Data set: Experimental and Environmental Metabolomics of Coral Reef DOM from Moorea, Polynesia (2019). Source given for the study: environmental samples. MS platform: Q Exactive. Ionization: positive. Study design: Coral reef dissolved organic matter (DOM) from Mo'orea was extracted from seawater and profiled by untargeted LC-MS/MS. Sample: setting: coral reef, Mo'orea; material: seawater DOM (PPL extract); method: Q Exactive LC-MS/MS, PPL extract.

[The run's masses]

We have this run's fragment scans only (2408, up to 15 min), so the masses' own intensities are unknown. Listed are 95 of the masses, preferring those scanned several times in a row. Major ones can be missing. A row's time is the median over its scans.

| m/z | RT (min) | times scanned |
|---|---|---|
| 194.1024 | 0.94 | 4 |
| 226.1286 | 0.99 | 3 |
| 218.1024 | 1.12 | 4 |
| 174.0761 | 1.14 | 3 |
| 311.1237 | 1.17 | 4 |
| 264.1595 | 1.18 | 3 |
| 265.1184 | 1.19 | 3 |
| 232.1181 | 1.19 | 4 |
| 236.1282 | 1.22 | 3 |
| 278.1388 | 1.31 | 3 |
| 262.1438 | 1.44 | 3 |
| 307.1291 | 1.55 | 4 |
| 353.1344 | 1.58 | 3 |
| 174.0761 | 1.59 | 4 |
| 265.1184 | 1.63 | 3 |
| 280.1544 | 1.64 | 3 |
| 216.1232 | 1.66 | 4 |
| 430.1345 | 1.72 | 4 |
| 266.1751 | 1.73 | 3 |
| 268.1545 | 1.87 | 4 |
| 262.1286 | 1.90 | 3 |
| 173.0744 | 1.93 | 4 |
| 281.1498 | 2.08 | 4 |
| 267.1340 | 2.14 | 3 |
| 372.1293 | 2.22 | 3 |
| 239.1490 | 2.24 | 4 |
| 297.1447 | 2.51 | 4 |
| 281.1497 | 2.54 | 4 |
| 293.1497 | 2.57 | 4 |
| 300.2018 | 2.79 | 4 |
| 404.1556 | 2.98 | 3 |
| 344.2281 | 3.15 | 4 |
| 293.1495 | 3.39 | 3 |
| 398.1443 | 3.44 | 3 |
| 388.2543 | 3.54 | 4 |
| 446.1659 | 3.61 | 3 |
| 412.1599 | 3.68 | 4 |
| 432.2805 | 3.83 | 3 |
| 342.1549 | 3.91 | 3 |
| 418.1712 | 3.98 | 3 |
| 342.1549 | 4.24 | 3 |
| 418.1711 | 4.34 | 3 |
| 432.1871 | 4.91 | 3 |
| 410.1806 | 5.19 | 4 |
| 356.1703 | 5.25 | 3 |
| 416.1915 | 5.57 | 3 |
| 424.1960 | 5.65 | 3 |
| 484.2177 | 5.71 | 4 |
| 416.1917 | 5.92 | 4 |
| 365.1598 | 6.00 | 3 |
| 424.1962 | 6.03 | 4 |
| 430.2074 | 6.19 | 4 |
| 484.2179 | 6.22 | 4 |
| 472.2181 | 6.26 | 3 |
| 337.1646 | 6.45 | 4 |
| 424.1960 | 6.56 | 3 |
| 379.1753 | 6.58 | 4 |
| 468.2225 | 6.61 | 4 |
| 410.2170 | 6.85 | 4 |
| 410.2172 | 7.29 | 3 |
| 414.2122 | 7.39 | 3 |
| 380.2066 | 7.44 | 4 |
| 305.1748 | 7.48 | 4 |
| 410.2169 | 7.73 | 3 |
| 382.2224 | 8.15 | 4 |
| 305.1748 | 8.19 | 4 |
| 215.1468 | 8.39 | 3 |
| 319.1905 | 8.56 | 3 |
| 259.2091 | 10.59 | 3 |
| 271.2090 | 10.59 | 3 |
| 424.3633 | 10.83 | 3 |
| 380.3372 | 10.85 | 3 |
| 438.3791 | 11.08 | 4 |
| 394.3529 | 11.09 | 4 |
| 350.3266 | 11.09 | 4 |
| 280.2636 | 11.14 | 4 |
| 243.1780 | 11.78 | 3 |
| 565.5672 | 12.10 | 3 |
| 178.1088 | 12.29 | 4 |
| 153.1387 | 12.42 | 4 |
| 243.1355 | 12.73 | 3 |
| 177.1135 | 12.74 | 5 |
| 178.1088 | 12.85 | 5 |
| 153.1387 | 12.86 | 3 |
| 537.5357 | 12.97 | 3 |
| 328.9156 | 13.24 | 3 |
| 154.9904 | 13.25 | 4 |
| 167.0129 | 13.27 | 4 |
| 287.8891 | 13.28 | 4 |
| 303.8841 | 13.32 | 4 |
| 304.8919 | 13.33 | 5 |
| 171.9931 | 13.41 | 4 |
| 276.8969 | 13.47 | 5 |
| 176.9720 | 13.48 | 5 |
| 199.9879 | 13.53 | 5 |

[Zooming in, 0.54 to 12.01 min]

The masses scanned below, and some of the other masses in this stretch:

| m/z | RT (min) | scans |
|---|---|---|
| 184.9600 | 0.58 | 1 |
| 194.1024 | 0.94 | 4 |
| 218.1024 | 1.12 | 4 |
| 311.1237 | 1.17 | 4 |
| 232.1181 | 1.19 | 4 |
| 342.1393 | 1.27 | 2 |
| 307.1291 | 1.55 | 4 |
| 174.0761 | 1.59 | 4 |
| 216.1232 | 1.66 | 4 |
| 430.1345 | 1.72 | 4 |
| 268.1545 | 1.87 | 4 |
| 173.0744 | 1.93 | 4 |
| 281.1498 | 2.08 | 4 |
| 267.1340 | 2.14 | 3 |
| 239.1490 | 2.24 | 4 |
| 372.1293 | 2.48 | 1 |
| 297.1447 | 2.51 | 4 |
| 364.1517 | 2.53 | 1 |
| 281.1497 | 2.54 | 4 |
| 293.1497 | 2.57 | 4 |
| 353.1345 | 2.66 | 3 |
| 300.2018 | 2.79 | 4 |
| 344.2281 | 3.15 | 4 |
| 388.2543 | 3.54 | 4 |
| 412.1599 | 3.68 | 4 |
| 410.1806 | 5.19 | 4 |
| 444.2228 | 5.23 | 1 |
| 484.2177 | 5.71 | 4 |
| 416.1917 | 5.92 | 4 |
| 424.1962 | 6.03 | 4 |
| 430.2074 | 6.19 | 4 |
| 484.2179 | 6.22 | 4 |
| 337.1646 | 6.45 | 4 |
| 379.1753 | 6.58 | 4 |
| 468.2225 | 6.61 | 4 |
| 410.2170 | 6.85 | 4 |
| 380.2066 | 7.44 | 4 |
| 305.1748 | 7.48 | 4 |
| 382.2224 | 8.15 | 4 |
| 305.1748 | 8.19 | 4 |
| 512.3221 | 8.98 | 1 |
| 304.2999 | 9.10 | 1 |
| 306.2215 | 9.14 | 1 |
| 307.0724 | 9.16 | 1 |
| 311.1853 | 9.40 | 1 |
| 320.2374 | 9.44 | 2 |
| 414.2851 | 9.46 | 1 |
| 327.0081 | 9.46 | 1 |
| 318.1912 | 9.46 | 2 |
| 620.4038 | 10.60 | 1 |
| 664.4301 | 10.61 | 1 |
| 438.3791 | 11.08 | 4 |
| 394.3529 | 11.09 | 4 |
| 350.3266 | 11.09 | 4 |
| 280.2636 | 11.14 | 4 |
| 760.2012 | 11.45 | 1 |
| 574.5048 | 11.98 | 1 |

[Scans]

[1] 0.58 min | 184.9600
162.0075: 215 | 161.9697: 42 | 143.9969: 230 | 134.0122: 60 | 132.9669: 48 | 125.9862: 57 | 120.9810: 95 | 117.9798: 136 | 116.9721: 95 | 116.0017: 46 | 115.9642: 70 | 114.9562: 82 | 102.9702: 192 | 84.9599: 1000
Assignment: Reads as inorganic or metal-containing ion. Estimated probability 0.80.

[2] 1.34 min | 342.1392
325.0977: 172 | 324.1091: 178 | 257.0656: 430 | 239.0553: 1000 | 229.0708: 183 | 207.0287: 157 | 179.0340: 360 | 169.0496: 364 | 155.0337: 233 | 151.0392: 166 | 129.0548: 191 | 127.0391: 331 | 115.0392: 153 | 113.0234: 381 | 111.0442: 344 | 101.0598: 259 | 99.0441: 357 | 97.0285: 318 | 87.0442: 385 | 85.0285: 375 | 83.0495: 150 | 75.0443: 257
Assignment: Likely formula C12H20O10 ([M+NH4]+, ion C12H24NO10+). Estimated probability 0.87.
Peaks: 257.0656: C11H13O7+; 239.0553: C11H11O6+; 229.0708: C10H13O6+; 179.0340: C9H7O4+; 169.0496: C8H9O4+; 155.0337: C7H7O4+; 151.0392: C8H7O3+; 129.0548: C6H9O3+; 127.0391: C6H7O3+; 115.0392: C5H7O3+; 113.0234: C5H5O3+; 111.0442: C6H7O2+; 101.0598: C5H9O2+; 99.0441: C5H7O2+; 97.0285: C5H5O2+; 87.0442: C4H7O2+; 85.0285: C4H5O2+; 83.0495: C5H7O+; 75.0443: C3H7O2+

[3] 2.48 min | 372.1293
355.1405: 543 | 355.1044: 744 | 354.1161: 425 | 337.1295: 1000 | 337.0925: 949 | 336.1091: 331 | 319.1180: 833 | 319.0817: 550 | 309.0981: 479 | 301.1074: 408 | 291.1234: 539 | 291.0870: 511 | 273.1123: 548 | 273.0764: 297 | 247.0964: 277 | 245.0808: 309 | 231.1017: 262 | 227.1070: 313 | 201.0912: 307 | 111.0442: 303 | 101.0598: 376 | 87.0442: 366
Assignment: Ion formula C16H22NO9+; adduct and structure open. Estimated probability 1.00.
Peaks: 337.0925: C16H17O8+; 319.0817: C16H15O7+; 291.0870: C15H15O6+; 273.0764: C15H13O5+; 247.0964: C14H15O4+; 245.0808: C14H13O4+; 231.1017: C14H15O3+; 227.1070: C15H15O2+; 201.0912: C13H13O2+; 111.0442: C6H7O2+; 101.0598: C5H9O2+; 87.0442: C4H7O2+

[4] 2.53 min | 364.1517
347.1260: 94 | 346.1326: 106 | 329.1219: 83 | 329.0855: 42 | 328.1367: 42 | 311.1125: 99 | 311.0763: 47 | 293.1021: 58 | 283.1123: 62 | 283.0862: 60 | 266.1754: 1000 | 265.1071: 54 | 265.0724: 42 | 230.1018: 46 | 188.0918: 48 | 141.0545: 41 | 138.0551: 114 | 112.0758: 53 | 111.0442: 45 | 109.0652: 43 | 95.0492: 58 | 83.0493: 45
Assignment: Ion formula probably C17H22N3O6+. Another ion of the same compound would help confirm this.

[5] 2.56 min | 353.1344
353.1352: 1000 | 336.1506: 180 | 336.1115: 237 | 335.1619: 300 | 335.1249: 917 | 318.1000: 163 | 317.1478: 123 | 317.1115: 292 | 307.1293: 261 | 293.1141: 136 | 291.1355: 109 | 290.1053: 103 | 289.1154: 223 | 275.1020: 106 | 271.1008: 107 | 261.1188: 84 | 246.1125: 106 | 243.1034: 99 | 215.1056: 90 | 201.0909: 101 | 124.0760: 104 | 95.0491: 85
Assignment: Ion formula probably C16H21N2O7+. Estimated probability 0.60.
Peaks: 353.1352: precursor; 335.1249: C16H19N2O6+; 307.1293: C15H19N2O5+; 293.1141: C14H17N2O5+; 289.1154: C12H19NO7+•; 275.1020: C14H15N2O4+; 246.1125: C14H16NO3+; 201.0909: C13H13O2+; 124.0760: C7H10NO+; 95.0491: C6H7O+

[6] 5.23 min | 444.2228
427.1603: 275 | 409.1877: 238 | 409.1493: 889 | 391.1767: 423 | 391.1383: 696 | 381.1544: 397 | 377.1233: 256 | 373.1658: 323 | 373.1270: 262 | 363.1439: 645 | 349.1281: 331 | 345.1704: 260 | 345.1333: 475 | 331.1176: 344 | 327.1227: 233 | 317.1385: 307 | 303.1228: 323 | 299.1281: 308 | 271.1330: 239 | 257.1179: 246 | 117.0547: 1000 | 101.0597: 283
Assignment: Likely formula C21H30O9 ([M+NH4]+, ion C21H34NO9+). Estimated probability 0.90.
Peaks: 381.1544: C19H25O8+; 373.1658: C21H25O6+; 363.1439: C19H23O7+; 349.1281: C18H21O7+; 345.1704: C20H25O5+; 345.1333: C19H21O6+; 331.1176: C18H19O6+; 327.1227: C19H19O5+; 317.1385: C18H21O5+; 299.1281: C18H19O4+; 117.0547: C5H9O3+; 101.0597: C5H9O2+

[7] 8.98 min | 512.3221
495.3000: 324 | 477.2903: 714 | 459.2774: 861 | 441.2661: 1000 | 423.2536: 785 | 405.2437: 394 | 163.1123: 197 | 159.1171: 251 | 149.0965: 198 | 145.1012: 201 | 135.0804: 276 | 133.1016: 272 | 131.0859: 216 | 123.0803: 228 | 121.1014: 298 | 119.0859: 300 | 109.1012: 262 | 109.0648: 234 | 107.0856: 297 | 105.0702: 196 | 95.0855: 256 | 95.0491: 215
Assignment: Likely formula C27H42O8 ([M+NH4]+, ion C27H46NO8+). Estimated probability 0.97.
Peaks: 423.2536: C27H35O4+; 163.1123: C11H15O+; 159.1171: C12H15+; 149.0965: C10H13O+; 145.1012: C11H13+; 135.0804: C9H11O+; 133.1016: C10H13+; 131.0859: C10H11+; 123.0803: C8H11O+; 121.1014: C9H13+; 119.0859: C9H11+; 109.1012: C8H13+; 109.0648: C7H9O+; 107.0856: C8H11+; 105.0702: C8H9+; 95.0855: C7H11+; 95.0491: C6H7O+

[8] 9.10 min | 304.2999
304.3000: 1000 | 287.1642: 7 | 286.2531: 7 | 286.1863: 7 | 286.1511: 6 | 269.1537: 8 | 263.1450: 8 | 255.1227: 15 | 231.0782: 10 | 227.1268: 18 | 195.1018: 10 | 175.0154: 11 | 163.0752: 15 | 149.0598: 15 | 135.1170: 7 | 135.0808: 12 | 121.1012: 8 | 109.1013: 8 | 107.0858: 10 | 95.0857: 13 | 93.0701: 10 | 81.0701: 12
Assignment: Ion formula probably C21H38N+.

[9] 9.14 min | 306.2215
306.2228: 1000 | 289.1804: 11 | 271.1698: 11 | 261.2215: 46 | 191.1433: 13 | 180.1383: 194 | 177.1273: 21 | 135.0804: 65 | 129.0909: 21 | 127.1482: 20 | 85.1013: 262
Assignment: Fragments with one fitting formula: 129.0909 C7H13O2+, 127.1482 C9H19+, 85.1013 C6H13+. Formula: undetermined. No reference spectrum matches.

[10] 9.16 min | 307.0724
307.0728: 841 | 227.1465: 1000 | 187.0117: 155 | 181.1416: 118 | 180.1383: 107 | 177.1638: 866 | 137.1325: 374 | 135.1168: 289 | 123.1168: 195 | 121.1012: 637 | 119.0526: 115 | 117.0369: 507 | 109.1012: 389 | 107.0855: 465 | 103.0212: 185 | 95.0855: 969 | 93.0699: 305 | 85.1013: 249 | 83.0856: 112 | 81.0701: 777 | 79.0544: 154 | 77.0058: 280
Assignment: Fragments with one fitting formula: 121.1012 C9H13+, 109.1012 C8H13+, 107.0855 C8H11+, 95.0855 C7H11+, 93.0699 C7H9+, 85.1013 C6H13+, 83.0856 C6H11+, 81.0701 C6H9+, 79.0544 C6H7+. Formula: undetermined. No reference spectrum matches.

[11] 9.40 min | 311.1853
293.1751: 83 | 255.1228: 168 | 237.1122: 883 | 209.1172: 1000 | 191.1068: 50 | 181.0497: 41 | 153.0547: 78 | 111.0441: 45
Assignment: Likely formula C17H26O5 ([M+H]+, ion C17H27O5+). Estimated probability 0.83.
Peaks: 293.1751: C17H25O4+; 255.1228: C13H19O5+; 237.1122: C13H17O4+; 209.1172: C12H17O3+; 191.1068: C12H15O2+; 181.0497: C9H9O4+; 153.0547: C8H9O3+; 111.0441: C6H7O2+

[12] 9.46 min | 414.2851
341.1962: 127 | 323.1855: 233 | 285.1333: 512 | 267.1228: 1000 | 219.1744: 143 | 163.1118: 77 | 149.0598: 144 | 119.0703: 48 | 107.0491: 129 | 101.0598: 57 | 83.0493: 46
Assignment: Ion formula C22H40NO6+; adduct and structure open. Some main peaks are unassigned, so the spectrum may be mixed.

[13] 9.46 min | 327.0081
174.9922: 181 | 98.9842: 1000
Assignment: Ion formula probably C9H19Cl3O4P+. Estimated probability 0.80.
Ranked candidates for C9H18Cl3O4P [M+H]+: Tris(2-chloropropyl) phosphate, CC(Cl)COP(=O)(OCC(C)Cl)OCC(C)Cl, p=0.39; Tris(1-chloro-2-propyl)phosphate, CC(CCl)OP(=O)(OC(C)CCl)OC(C)CCl, p=0.17; bis(1-chloropropan-2-yl) 2-chloropropyl phosphate, CC(Cl)COP(=O)(OC(C)CCl)OC(C)CCl, p=0.06; 1-chloropropan-2-yl bis(2-chloropropyl) phosphate, CC(Cl)COP(=O)(OCC(C)Cl)OC(C)CCl, p=0.04; Tris(3-chloropropyl) phosphate, O=P(OCCCCl)(OCCCCl)OCCCCl, p=0.04; not listed, p=0.30

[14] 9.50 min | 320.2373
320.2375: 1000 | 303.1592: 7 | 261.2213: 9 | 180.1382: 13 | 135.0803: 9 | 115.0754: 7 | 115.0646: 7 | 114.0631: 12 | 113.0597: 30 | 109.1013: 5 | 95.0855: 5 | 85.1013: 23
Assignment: Fragments with one fitting formula: 115.0754 C6H11O2+, 113.0597 C6H9O2+, 109.1013 C8H13+, 95.0855 C7H11+, 85.1013 C6H13+. Formula: undetermined. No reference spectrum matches.

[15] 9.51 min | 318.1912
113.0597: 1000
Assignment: Likely formula C15H24O6 ([M+NH4]+, ion C15H28NO6+). This scan alone may not settle the call. Estimated probability 0.93.
Peaks: 113.0597: C6H9O2+

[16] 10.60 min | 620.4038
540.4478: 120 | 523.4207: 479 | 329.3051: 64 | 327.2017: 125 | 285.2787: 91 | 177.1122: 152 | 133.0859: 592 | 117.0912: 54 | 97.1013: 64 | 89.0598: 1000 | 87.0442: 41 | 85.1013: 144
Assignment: [M+NH4]+ of C28H58O11S; a weak lead is CCCCCCCCCCCCCCOCCOCCOCCOCCOCCOCCOCCOS(=O)(=O)O or something close to it. Estimated probability 0.52. Class: Organic sulfuric acids and derivatives.
Ranked candidates for C28H58O11S [M+NH4]+: CCCCCCCCCCCCCCOCCOCCOCCOCCOCCOCCOCCOS(=O)(=O)O, p=0.42; not listed, p=0.58
Peaks: 523.4207: C28H59O8+; 329.3051: C20H41O3+; 327.2017: C14H31O8+; 285.2787: C18H37O2+; 177.1122: C8H17O4+; 133.0859: C6H13O3+; 117.0912: C6H13O2+; 97.1013: C7H13+; 89.0598: C4H9O2+; 87.0442: C4H7O2+; 85.1013: C6H13+

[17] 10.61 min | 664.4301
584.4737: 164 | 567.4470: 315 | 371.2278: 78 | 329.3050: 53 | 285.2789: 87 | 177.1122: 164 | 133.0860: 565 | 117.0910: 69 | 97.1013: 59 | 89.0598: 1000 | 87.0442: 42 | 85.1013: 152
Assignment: [M+NH4]+ of C30H62O12S; a weak lead is CCCCCCCCCCCCCCOCCOCCOCCOCCOCCOCCOCCOCCOS(=O)(=O)O or something close to it. Estimated probability 0.52. Class: Organic sulfuric acids and derivatives.
Ranked candidates for C30H62O12S [M+NH4]+: CCCCCCCCCCCCCCOCCOCCOCCOCCOCCOCCOCCOCCOS(=O)(=O)O, p=0.40; not listed, p=0.60
Peaks: 567.4470: C30H63O9+; 371.2278: C16H35O9+; 329.3050: C20H41O3+; 285.2789: C18H37O2+; 177.1122: C8H17O4+; 133.0860: C6H13O3+; 117.0910: C6H13O2+; 97.1013: C7H13+; 89.0598: C4H9O2+; 87.0442: C4H7O2+; 85.1013: C6H13+

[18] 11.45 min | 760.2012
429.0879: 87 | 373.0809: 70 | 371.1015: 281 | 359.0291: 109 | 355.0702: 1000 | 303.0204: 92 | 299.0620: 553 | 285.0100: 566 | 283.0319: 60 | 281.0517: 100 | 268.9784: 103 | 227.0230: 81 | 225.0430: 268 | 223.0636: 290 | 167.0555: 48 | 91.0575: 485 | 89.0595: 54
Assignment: Reads as siloxane background ion. Estimated probability 0.95.

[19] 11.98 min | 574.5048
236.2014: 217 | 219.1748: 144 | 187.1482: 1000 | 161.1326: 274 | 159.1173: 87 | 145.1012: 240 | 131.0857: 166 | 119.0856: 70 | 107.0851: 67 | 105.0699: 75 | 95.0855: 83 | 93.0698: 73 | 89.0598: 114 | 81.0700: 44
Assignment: Ranked ion formulas (unconfirmed): C33H68NO6+, score 0.87. Top candidate: [M+NH4]+ of C33H64O6. Assuming C33H68NO6+: peaks explained: 236.2014 C15H26NO+, 219.1748 C15H23O+, 187.1482 C14H19+, 161.1326 C12H17+, 159.1173 C12H15+, 145.1012 C11H13+, 131.0857 C10H11+, 119.0856 C9H11+, 107.0851 C8H11+, 105.0699 C8H9+, 95.0855 C7H11+, 93.0698 C7H9+, 81.0700 C6H9+. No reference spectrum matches.

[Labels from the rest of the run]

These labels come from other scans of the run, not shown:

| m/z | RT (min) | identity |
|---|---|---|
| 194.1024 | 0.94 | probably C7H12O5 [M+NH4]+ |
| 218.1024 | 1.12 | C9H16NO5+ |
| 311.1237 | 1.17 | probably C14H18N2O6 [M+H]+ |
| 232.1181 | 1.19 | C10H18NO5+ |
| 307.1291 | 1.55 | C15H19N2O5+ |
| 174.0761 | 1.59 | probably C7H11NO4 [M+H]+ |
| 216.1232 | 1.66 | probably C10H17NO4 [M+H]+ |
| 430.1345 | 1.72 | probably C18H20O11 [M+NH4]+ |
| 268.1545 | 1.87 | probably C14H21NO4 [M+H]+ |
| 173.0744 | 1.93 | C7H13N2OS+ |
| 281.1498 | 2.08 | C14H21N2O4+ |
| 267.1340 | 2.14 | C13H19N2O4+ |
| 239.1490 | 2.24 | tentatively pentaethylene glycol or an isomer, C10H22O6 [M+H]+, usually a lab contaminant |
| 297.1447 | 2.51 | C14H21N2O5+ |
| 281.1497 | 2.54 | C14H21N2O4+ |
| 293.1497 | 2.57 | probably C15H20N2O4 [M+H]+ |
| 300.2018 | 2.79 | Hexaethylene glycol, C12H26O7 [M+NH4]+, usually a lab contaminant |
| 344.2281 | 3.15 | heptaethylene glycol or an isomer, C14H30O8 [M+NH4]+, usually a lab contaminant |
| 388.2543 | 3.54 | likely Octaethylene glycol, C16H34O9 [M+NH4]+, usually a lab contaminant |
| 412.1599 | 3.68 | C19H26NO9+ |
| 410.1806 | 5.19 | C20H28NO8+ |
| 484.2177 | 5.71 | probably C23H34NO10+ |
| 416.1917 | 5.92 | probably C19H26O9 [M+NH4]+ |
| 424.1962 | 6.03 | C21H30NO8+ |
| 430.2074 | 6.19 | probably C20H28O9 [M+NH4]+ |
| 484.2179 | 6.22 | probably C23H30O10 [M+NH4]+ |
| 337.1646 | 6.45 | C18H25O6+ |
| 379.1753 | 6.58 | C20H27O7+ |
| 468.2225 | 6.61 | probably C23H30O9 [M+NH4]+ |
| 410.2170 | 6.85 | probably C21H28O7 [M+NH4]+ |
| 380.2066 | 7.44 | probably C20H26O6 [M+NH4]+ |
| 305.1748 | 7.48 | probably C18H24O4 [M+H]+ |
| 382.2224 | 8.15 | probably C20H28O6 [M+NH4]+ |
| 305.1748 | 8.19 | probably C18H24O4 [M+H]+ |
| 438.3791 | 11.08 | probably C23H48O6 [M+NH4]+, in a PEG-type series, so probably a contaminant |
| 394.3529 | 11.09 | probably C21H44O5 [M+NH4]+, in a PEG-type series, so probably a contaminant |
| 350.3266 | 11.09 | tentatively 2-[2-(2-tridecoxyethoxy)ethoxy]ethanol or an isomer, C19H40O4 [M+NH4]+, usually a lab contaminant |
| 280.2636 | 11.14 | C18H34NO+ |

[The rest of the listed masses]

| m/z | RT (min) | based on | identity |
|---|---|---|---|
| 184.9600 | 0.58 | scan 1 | probably an inorganic or metal-containing ion |
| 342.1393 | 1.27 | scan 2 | probably C12H20O10 [M+NH4]+ |
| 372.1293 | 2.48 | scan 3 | C16H22NO9+ |
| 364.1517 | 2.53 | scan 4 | tentatively C17H22N3O6+ |
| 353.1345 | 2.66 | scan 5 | tentatively C16H21N2O7+ |
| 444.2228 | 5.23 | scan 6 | probably C21H30O9 [M+NH4]+ |
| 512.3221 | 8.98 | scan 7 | probably C27H42O8 [M+NH4]+ |
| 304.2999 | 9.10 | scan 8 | tentatively C21H38N+ |
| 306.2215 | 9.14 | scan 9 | unlabelled |
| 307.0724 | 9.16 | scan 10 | unlabelled |
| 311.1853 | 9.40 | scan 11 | probably C17H26O5 [M+H]+ |
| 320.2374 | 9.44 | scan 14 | unlabelled |
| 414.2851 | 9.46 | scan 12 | probably C22H40NO6+ (the spectrum may be mixed) |
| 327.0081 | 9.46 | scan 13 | tentatively C9H19Cl3O4P+ |
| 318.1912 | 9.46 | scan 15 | probably C15H24O6 [M+NH4]+ |
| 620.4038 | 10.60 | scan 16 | tentatively CCCCCCCCCCCCCCOCCOCCOCCOCCOCCOCCOCCOS(=O)(=O)O or an isomer, C28H58O11S [M+NH4]+, usually a lab contaminant |
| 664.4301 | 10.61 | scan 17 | tentatively CCCCCCCCCCCCCCOCCOCCOCCOCCOCCOCCOCCOCCOS(=O)(=O)O or an isomer, C30H62O12S [M+NH4]+, usually a lab contaminant |
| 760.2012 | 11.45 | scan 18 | probably a siloxane background ion |
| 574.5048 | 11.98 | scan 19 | unlabelled |